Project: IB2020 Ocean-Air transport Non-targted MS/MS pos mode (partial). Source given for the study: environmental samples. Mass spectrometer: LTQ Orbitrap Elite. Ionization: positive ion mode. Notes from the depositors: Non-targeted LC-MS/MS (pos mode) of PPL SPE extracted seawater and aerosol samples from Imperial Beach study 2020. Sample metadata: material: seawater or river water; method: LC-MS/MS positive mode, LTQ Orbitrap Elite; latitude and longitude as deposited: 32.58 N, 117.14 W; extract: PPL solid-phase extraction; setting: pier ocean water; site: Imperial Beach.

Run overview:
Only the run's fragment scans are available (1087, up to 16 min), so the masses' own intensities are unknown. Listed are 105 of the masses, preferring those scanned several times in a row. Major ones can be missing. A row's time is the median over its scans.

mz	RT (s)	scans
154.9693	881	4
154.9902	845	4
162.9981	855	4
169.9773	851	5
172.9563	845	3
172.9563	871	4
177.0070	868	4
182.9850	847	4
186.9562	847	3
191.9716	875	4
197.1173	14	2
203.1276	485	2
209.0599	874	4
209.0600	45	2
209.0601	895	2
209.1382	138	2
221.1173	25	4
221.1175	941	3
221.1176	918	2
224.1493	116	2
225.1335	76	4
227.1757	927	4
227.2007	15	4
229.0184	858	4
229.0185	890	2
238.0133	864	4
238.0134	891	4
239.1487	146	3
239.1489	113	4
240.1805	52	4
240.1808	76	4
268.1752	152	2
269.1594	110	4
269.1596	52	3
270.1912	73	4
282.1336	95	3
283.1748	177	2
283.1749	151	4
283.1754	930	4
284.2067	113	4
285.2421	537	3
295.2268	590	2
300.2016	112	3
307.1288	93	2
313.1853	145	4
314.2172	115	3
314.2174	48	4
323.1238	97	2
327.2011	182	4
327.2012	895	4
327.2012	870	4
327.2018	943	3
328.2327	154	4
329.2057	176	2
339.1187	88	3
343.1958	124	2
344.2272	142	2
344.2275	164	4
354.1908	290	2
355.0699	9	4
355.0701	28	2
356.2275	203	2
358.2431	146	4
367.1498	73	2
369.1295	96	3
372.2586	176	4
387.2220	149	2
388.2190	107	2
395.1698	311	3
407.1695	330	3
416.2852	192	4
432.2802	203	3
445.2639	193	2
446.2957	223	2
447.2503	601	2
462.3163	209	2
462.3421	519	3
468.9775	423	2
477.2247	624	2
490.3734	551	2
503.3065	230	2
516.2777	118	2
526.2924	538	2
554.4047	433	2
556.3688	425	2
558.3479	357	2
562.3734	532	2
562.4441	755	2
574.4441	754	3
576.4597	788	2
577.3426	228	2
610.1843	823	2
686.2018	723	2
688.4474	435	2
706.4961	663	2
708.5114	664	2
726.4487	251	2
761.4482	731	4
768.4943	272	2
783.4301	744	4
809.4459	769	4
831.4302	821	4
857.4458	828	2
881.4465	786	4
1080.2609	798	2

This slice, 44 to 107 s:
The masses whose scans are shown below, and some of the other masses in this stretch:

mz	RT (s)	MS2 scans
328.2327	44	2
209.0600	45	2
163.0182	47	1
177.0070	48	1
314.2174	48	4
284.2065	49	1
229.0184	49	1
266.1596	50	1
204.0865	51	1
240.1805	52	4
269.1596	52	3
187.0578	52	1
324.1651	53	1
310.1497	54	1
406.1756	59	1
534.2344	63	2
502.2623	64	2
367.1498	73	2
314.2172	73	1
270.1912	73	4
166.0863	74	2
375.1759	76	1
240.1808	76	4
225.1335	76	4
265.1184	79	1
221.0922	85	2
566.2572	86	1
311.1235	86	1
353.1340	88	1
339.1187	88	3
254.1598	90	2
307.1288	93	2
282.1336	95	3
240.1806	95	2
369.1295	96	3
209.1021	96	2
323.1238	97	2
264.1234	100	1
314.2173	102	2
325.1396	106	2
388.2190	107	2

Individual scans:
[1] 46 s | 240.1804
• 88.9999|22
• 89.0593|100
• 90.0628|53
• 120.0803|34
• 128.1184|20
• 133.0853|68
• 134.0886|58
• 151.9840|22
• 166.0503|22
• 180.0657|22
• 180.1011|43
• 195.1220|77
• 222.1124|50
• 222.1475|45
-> The ion is C10H26NO5+. A better scan would help confirm this.

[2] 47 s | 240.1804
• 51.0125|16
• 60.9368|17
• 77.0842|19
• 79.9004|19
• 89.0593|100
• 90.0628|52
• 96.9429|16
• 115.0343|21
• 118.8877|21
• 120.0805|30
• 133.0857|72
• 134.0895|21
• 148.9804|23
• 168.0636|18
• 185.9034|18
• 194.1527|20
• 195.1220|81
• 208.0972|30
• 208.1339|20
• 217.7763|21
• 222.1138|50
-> The ion is C10H26NO5+. A better scan would help confirm this.

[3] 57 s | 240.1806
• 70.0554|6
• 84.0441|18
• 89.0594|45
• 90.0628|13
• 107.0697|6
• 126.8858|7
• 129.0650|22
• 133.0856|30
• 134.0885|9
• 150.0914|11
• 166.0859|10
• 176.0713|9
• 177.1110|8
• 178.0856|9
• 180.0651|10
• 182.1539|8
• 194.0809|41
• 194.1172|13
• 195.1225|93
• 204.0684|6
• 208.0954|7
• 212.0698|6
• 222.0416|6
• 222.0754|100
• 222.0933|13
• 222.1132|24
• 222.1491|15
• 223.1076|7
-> The ion is C10H26NO5+. A better scan would help confirm this.

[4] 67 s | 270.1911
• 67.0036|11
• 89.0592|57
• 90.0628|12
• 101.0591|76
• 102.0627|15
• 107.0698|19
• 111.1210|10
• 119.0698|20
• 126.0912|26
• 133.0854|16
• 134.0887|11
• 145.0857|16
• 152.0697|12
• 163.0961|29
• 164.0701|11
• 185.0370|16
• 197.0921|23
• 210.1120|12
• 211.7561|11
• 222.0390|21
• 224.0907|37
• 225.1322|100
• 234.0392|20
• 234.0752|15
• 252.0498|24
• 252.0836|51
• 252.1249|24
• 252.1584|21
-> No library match. No confident formula. Neutral losses: C2H7N to 225.1322. Low-mass fragments fit 107.0698 C4H11O3+.

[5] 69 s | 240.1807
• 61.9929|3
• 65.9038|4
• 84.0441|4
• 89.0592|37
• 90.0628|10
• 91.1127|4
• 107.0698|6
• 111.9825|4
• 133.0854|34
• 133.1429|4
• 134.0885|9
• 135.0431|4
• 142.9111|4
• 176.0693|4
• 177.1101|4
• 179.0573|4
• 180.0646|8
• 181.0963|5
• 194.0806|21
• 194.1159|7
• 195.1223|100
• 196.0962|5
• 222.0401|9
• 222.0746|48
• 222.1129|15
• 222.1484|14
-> [M+NH4]+ of C10H22O5; best candidate, uncertain: 3,6,9,12-Tetraoxatetradecan-1-ol, CCOCCOCCOCCOCCO.

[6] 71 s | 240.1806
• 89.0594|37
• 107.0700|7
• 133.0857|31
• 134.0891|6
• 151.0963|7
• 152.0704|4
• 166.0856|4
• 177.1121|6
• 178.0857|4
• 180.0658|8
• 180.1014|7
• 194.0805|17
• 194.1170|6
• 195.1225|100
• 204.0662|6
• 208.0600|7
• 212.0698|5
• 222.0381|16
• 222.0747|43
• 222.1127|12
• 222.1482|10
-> [M+NH4]+ of C10H22O5; best candidate, uncertain: 3,6,9,12-Tetraoxatetradecan-1-ol, CCOCCOCCOCCOCCO. Confidence 0.62.
Peak formulas, by exact mass:
- 195.1225 C8H19O5+ (C2H7N lost)
- 177.1121 C8H17O4+
- 151.0963 C6H15O4+ (C4H11NO lost)
- 107.0700 C4H11O3+
- 89.0594 C4H9O2+
Chance of each structure for C10H22O5 [M+NH4]+:
- 3,6,9,12-Tetraoxatetradecan-1-ol, CCOCCOCCOCCOCCO (0.62)
- none of these (0.38)

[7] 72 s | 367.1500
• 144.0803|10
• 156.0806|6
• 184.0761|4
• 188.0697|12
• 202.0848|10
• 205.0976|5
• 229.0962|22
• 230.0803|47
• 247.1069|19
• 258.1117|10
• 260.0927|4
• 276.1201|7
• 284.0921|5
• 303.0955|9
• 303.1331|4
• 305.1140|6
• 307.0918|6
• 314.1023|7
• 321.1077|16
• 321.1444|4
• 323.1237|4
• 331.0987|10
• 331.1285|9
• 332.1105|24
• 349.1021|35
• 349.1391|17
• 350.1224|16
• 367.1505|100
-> [M+H]+ of C17H22N2O7; best candidate, uncertain: Tryptophan 2-C-mannoside, NC(Cc1c(C2OC(CO)C(O)C(O)C2O)[nH]c2ccccc12)C(=O)O. Confidence 0.59.
Peak formulas, by exact mass:
- 367.1505 C17H23N2O7+ precursor
- 350.1224 C17H20NO7+ (NH3 lost)
- 349.1391 C17H21N2O6+ (H2O lost)
- 332.1105 C17H18NO6+ (H2O + NH3 lost)
- 331.1285 C17H19N2O5+ (2 H2O lost)
- 321.1077 C15H17N2O6+ (C2H6O lost)
- 307.0918 C14H15N2O6+ (C3H8O lost)
- 303.1331 C16H19N2O4+ (CH2O2 + H2O lost)
- 303.0955 C15H15N2O5+
- 258.1117 C15H16NO3+
- 247.1069 C13H15N2O3+
- 230.0803 C13H12NO3+
- 229.0962 C13H13N2O2+
- 202.0848 C12H12NO2+
- 188.0697 C11H10NO2+
- 156.0806 C11H10N+
- 144.0803 C10H10N+
Chance of each structure for C17H22N2O7 [M+H]+:
- Tryptophan 2-C-mannoside, NC(Cc1c(C2OC(CO)C(O)C(O)C2O)[nH]c2ccccc12)C(=O)O (0.59)
- O=C(O)C1Cc2c([nH]c3ccccc23)C(C(O)C(O)C(O)C(O)CO)N1 (0.10)
- 1-beta-D-Glucopyranosyl-L-tryptophan, NC(Cc1cn(C2OC(CO)C(O)C(O)C2O)c2ccccc12)C(=O)O (0.06)
- none of these (0.25)

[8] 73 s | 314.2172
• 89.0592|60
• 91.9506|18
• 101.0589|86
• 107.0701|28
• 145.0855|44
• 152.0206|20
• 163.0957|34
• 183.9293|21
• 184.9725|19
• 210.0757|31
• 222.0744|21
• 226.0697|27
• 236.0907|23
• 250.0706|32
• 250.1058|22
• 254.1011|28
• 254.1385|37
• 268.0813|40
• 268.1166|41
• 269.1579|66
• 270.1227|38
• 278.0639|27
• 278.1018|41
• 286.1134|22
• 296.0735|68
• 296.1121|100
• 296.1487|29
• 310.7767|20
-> Ion C13H32NO7+, likely [M+NH4]+ of C13H28O7; structure open.

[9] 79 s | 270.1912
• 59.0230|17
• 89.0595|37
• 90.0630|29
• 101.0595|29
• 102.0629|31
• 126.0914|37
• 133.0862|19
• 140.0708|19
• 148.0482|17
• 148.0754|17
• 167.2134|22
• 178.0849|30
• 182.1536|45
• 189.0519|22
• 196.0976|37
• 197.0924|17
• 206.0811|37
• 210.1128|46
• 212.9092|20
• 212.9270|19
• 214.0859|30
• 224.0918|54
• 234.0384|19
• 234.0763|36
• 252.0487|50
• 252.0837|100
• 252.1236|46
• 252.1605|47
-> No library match. No confident formula.

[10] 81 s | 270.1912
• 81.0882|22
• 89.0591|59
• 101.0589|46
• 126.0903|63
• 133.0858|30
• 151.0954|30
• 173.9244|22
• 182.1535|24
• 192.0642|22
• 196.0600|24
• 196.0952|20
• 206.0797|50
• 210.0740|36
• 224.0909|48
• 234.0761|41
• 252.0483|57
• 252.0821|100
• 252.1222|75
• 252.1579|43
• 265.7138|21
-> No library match. No confident formula.

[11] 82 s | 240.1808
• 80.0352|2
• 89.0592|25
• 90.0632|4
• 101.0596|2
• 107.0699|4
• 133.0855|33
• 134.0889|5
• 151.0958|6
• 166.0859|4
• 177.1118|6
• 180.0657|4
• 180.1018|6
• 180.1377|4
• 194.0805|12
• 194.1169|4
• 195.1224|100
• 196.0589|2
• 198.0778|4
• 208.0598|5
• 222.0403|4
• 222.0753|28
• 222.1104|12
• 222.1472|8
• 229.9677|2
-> [M+NH4]+ of C10H22O5; best candidate, uncertain: 3,6,9,12-Tetraoxatetradecan-1-ol, CCOCCOCCOCCOCCO. Confidence 0.62.
Peak formulas, by exact mass:
- 195.1224 C8H19O5+ (C2H7N lost)
- 177.1118 C8H17O4+
- 151.0958 C6H15O4+ (C4H11NO lost)
- 89.0592 C4H9O2+
Chance of each structure for C10H22O5 [M+NH4]+:
- 3,6,9,12-Tetraoxatetradecan-1-ol, CCOCCOCCOCCOCCO (0.62)
- none of these (0.38)

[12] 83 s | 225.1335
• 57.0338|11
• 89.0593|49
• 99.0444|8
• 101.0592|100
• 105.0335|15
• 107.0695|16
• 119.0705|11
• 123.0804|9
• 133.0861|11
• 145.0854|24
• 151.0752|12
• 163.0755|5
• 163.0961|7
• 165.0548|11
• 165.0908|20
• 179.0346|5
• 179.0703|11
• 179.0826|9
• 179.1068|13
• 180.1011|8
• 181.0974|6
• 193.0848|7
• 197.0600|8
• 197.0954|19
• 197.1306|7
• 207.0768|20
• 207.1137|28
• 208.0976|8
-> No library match. Ranked ion formulas (unconfirmed): C9H21O6+, score 0.54. Top candidate: [M+H]+ of C9H20O6. Assuming C9H21O6+: fragments: 163.0961 C7H15O4+, 145.0854 C7H13O3+, 133.0861 C6H13O3+, 123.0804 C8H11O+, 119.0705 C5H11O3+, 107.0695 C4H11O3+, 105.0335 C7H5O+, 101.0592 C5H9O2+, 99.0444 C5H7O2+, 89.0593 C4H9O2+, 57.0338 C3H5O+.

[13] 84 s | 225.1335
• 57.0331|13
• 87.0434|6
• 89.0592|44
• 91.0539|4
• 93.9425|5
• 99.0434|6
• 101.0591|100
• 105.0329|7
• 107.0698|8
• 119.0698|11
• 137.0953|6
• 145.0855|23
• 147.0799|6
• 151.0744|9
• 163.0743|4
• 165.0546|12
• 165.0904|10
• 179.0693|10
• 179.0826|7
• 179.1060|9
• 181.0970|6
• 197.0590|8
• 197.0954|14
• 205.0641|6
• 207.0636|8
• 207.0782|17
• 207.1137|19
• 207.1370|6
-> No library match. Ranked ion formulas (unconfirmed): C9H21O6+, score 0.43. Low-mass fragments fit 165.0904 C10H13O2+, 119.0698 C5H11O3+, 107.0698 C4H11O3+, 89.0592 C4H9O2+. Possible markers: 89.0592 (polyethylene glycol unit).

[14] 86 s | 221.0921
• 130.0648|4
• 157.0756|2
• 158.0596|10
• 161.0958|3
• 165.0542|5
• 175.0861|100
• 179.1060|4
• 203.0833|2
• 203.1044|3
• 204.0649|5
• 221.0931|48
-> [M+H]+ of C11H12N2O3; best candidate, uncertain: Oxindolylalanine, NC(CC1C(=O)Nc2ccccc21)C(=O)O. Confidence 0.62.
Peak formulas, by exact mass:
- 221.0931 C11H13N2O3+ precursor
- 204.0649 C11H10NO3+ (NH3 lost)
- 175.0861 C10H11N2O+ (CH2O2 lost)
- 165.0542 C9H9O3+ (C2H4N2 lost)
- 158.0596 C10H8NO+ (CH5NO2 lost)
Chance of each structure for C11H12N2O3 [M+H]+:
- Oxindolylalanine, NC(CC1C(=O)Nc2ccccc21)C(=O)O (0.62)
- O=C(O)C1CC2c3ccccc3NOC2N1 (0.04)
- 2-(3-amino-2-oxo-3,4-dihydro-1H-quinolin-4-yl)acetic acid, NC1C(=O)Nc2ccccc2C1CC(=O)O (0.04)
- O=C(O)C1CC2(O)c3ccccc3NC2N1 (0.03)
- none of these (0.27)

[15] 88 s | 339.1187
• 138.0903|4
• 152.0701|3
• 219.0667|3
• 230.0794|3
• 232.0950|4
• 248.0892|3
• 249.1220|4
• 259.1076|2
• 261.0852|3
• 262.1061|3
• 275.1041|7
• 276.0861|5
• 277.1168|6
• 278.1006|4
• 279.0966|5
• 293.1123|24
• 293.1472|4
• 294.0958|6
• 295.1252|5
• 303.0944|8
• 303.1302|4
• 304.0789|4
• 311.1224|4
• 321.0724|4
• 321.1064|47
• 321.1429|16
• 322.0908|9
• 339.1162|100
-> Ion C15H19N2O7+, likely [M+H]+ of C15H18N2O7; structure open. Confidence 0.85.
Peak formulas, by exact mass:
- 339.1162 C15H19N2O7+ precursor
- 322.0908 C15H16NO7+ (NH3 lost)
- 321.1064 C15H17N2O6+ (H2O lost)
- 311.1224 C14H19N2O6+ (CO lost)
- 294.0958 C14H16NO6+ (CH3NO lost)
- 293.1123 C14H17N2O5+ (CH2O2 lost)
- 279.0966 C13H15N2O5+ (C2H4O2 lost)
- 278.1006 C14H16NO5+ (CH3NO2 lost)
- 277.1168 C14H17N2O4+ (CH2O3 lost)
- 276.0861 C14H14NO5+ (CH5NO2 lost)
- 262.1061 C14H16NO4+ (CH3NO3 lost)
- 261.0852 C13H13N2O4+ (C2H6O3 lost)
- 259.1076 C14H15N2O3+ (CH4O4 lost)
- 249.1220 C13H17N2O3+ (C2H2O4 lost)
- 232.0950 C13H14NO3+
- 230.0794 C13H12NO3+
- 152.0701 C8H10NO2+
- 138.0903 C8H12NO+

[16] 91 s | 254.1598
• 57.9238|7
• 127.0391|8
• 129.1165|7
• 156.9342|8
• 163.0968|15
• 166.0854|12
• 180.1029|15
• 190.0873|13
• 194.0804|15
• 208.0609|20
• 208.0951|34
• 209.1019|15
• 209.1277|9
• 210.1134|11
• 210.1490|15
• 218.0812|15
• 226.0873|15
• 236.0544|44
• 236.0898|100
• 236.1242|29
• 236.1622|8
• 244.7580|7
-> The ion is C10H24NO6+. A better scan would help confirm this.

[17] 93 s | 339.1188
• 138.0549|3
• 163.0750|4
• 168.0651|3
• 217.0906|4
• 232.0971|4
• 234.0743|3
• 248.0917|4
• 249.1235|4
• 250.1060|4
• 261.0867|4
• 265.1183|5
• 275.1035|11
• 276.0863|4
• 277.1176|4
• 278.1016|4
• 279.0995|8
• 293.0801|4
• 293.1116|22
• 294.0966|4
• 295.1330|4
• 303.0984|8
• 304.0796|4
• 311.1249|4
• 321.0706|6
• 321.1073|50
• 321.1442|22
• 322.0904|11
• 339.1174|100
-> Ion C15H19N2O7+, likely [M+H]+ of C15H18N2O7; structure open. A better scan would help confirm this. Confidence 0.83.
Peak formulas, by exact mass:
- 339.1174 C15H19N2O7+ precursor
- 322.0904 C15H16NO7+ (NH3 lost)
- 321.1073 C15H17N2O6+ (H2O lost)
- 304.0796 C15H14NO6+ (H2O + NH3 lost)
- 294.0966 C14H16NO6+ (CH3NO lost)
- 293.1116 C14H17N2O5+ (CH2O2 lost)
- 278.1016 C14H16NO5+ (CH3NO2 lost)
- 277.1176 C14H17N2O4+ (CH2O3 lost)
- 276.0863 C14H14NO5+ (CH5NO2 lost)
- 261.0867 C13H13N2O4+ (C2H6O3 lost)
- 250.1060 C13H16NO4+ (C2H3NO3 lost)
- 248.0917 C13H14NO4+ (C2H5NO3 lost)
- 234.0743 C12H12NO4+
- 168.0651 C8H10NO3+
- 163.0750 C10H11O2+
- 138.0549 C7H8NO2+

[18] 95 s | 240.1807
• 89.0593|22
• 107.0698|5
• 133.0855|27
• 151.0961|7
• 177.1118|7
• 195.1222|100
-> Likely 3,6,9,12-Tetraoxatetradecan-1-ol, CCOCCOCCOCCOCCO (C10H22O5, [M+NH4]+). Confidence 0.72. Likely class: Organooxygen compounds.
Peak formulas, by exact mass:
- 195.1222 C8H19O5+ (C2H7N lost)
- 177.1118 C8H17O4+
- 151.0961 C6H15O4+ (piece *OCCOCCOCCO)
- 107.0698 C4H11O3+ (piece *OCCOCCO)
- 89.0593 C4H9O2+
Chance of each structure for C10H22O5 [M+NH4]+:
- 3,6,9,12-Tetraoxatetradecan-1-ol, CCOCCOCCOCCOCCO (0.72)
- none of these (0.28)

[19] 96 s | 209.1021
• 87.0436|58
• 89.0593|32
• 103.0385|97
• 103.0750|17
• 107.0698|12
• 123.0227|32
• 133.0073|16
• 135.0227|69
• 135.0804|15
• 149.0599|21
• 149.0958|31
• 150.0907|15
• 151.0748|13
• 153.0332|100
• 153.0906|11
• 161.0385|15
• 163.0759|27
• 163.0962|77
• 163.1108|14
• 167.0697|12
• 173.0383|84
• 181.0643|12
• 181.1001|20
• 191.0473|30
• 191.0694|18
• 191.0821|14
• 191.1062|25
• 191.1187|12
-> The ion is C8H17O6+. A better scan would help confirm this.

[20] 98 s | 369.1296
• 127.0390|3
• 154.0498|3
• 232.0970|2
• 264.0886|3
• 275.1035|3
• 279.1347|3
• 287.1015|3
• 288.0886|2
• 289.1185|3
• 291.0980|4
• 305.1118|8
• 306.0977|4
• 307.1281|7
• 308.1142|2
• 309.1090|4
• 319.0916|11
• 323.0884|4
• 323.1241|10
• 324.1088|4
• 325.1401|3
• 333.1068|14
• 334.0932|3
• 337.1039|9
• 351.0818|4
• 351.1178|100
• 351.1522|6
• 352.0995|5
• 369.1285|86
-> Ion formula probably C16H21N2O8+. A better scan would help confirm this. Confidence 0.80.
Peak formulas, by exact mass:
- 369.1285 C16H21N2O8+ precursor
- 351.1178 C16H19N2O7+ (H2O lost)
- 333.1068 C16H17N2O6+ (2 H2O lost)
- 319.0916 C15H15N2O6+
- 307.1281 C15H19N2O5+ (CH2O3 lost)
- 305.1118 C15H17N2O5+ (CH2O2 + H2O lost)

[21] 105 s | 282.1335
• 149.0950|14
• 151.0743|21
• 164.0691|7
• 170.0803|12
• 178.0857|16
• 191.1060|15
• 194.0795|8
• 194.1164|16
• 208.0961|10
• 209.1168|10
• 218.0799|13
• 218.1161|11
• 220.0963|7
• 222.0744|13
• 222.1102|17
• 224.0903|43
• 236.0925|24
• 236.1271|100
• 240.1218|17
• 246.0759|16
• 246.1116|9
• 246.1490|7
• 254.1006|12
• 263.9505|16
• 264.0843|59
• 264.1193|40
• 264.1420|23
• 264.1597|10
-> Ion C14H20NO5+, likely [M+H]+ of C14H19NO5; structure open. Confidence 0.90.
Peak formulas, by exact mass:
- 254.1006 C12H16NO5+ (C2H4 lost)
- 246.1116 C14H16NO3+ (2 H2O lost)
- 240.1218 C12H18NO4+ (C2H2O lost)
- 236.1271 C13H18NO3+ (CH2O2 lost)
- 224.0903 C11H14NO4+ (C3H6O lost)
- 222.0744 C11H12NO4+ (C3H8O lost)
- 220.0963 C12H14NO3+ (C2H6O2 lost)
- 218.1161 C13H16NO2+ (CH2O2 + H2O lost)
- 218.0799 C12H12NO3+
- 209.1168 C12H17O3+ (C2H3NO2 lost)
- 208.0961 C11H14NO3+ (C3H6O2 lost)
- 194.1164 C11H16NO2+ (C3H4O3 lost)
- 194.0795 C10H12NO3+ (C4H8O2 lost)
- 191.1060 C12H15O2+ (C2H5NO3 lost)
- 178.0857 C10H12NO2+
- 170.0803 C8H12NO3+
- 164.0691 C9H10NO2+
- 151.0743 C9H11O2+
- 149.0950 C10H13O+

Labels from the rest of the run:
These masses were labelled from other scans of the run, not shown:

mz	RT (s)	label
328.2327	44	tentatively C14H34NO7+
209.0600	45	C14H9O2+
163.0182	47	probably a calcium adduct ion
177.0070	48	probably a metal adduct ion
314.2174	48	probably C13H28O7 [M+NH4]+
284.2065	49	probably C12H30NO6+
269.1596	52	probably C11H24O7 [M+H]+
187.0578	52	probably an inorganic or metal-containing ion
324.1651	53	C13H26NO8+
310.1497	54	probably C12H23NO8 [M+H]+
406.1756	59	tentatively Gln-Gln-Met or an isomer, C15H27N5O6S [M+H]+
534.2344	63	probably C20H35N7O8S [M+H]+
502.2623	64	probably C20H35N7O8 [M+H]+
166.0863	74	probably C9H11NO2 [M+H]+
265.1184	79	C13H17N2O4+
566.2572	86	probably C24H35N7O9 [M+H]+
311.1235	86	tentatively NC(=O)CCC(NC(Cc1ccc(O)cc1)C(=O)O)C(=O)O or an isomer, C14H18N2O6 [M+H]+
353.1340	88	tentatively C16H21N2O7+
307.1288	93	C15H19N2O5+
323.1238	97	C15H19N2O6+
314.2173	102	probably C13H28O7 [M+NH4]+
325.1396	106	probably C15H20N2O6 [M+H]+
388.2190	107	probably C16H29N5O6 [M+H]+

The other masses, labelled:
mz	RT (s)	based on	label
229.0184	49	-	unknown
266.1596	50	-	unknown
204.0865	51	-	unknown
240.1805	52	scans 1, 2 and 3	probably C10H26NO5+
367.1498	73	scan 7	tentatively Tryptophan 2-C-mannoside, C17H22N2O7 [M+H]+
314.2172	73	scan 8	probably C13H28O7 [M+NH4]+
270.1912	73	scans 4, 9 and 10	unknown
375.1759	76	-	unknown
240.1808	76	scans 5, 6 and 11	tentatively 3,6,9,12-Tetraoxatetradecan-1-ol, C10H22O5 [M+NH4]+, usually a lab contaminant
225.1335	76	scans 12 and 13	unknown
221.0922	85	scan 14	tentatively Oxindolylalanine, C11H12N2O3 [M+H]+
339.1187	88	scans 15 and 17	probably C15H18N2O7 [M+H]+
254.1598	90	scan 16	probably C10H24NO6+
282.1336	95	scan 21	probably C14H19NO5 [M+H]+
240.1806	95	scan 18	likely 3,6,9,12-Tetraoxatetradecan-1-ol, C10H22O5 [M+NH4]+, usually a lab contaminant
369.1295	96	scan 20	tentatively C16H21N2O8+
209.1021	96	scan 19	probably C8H17O6+
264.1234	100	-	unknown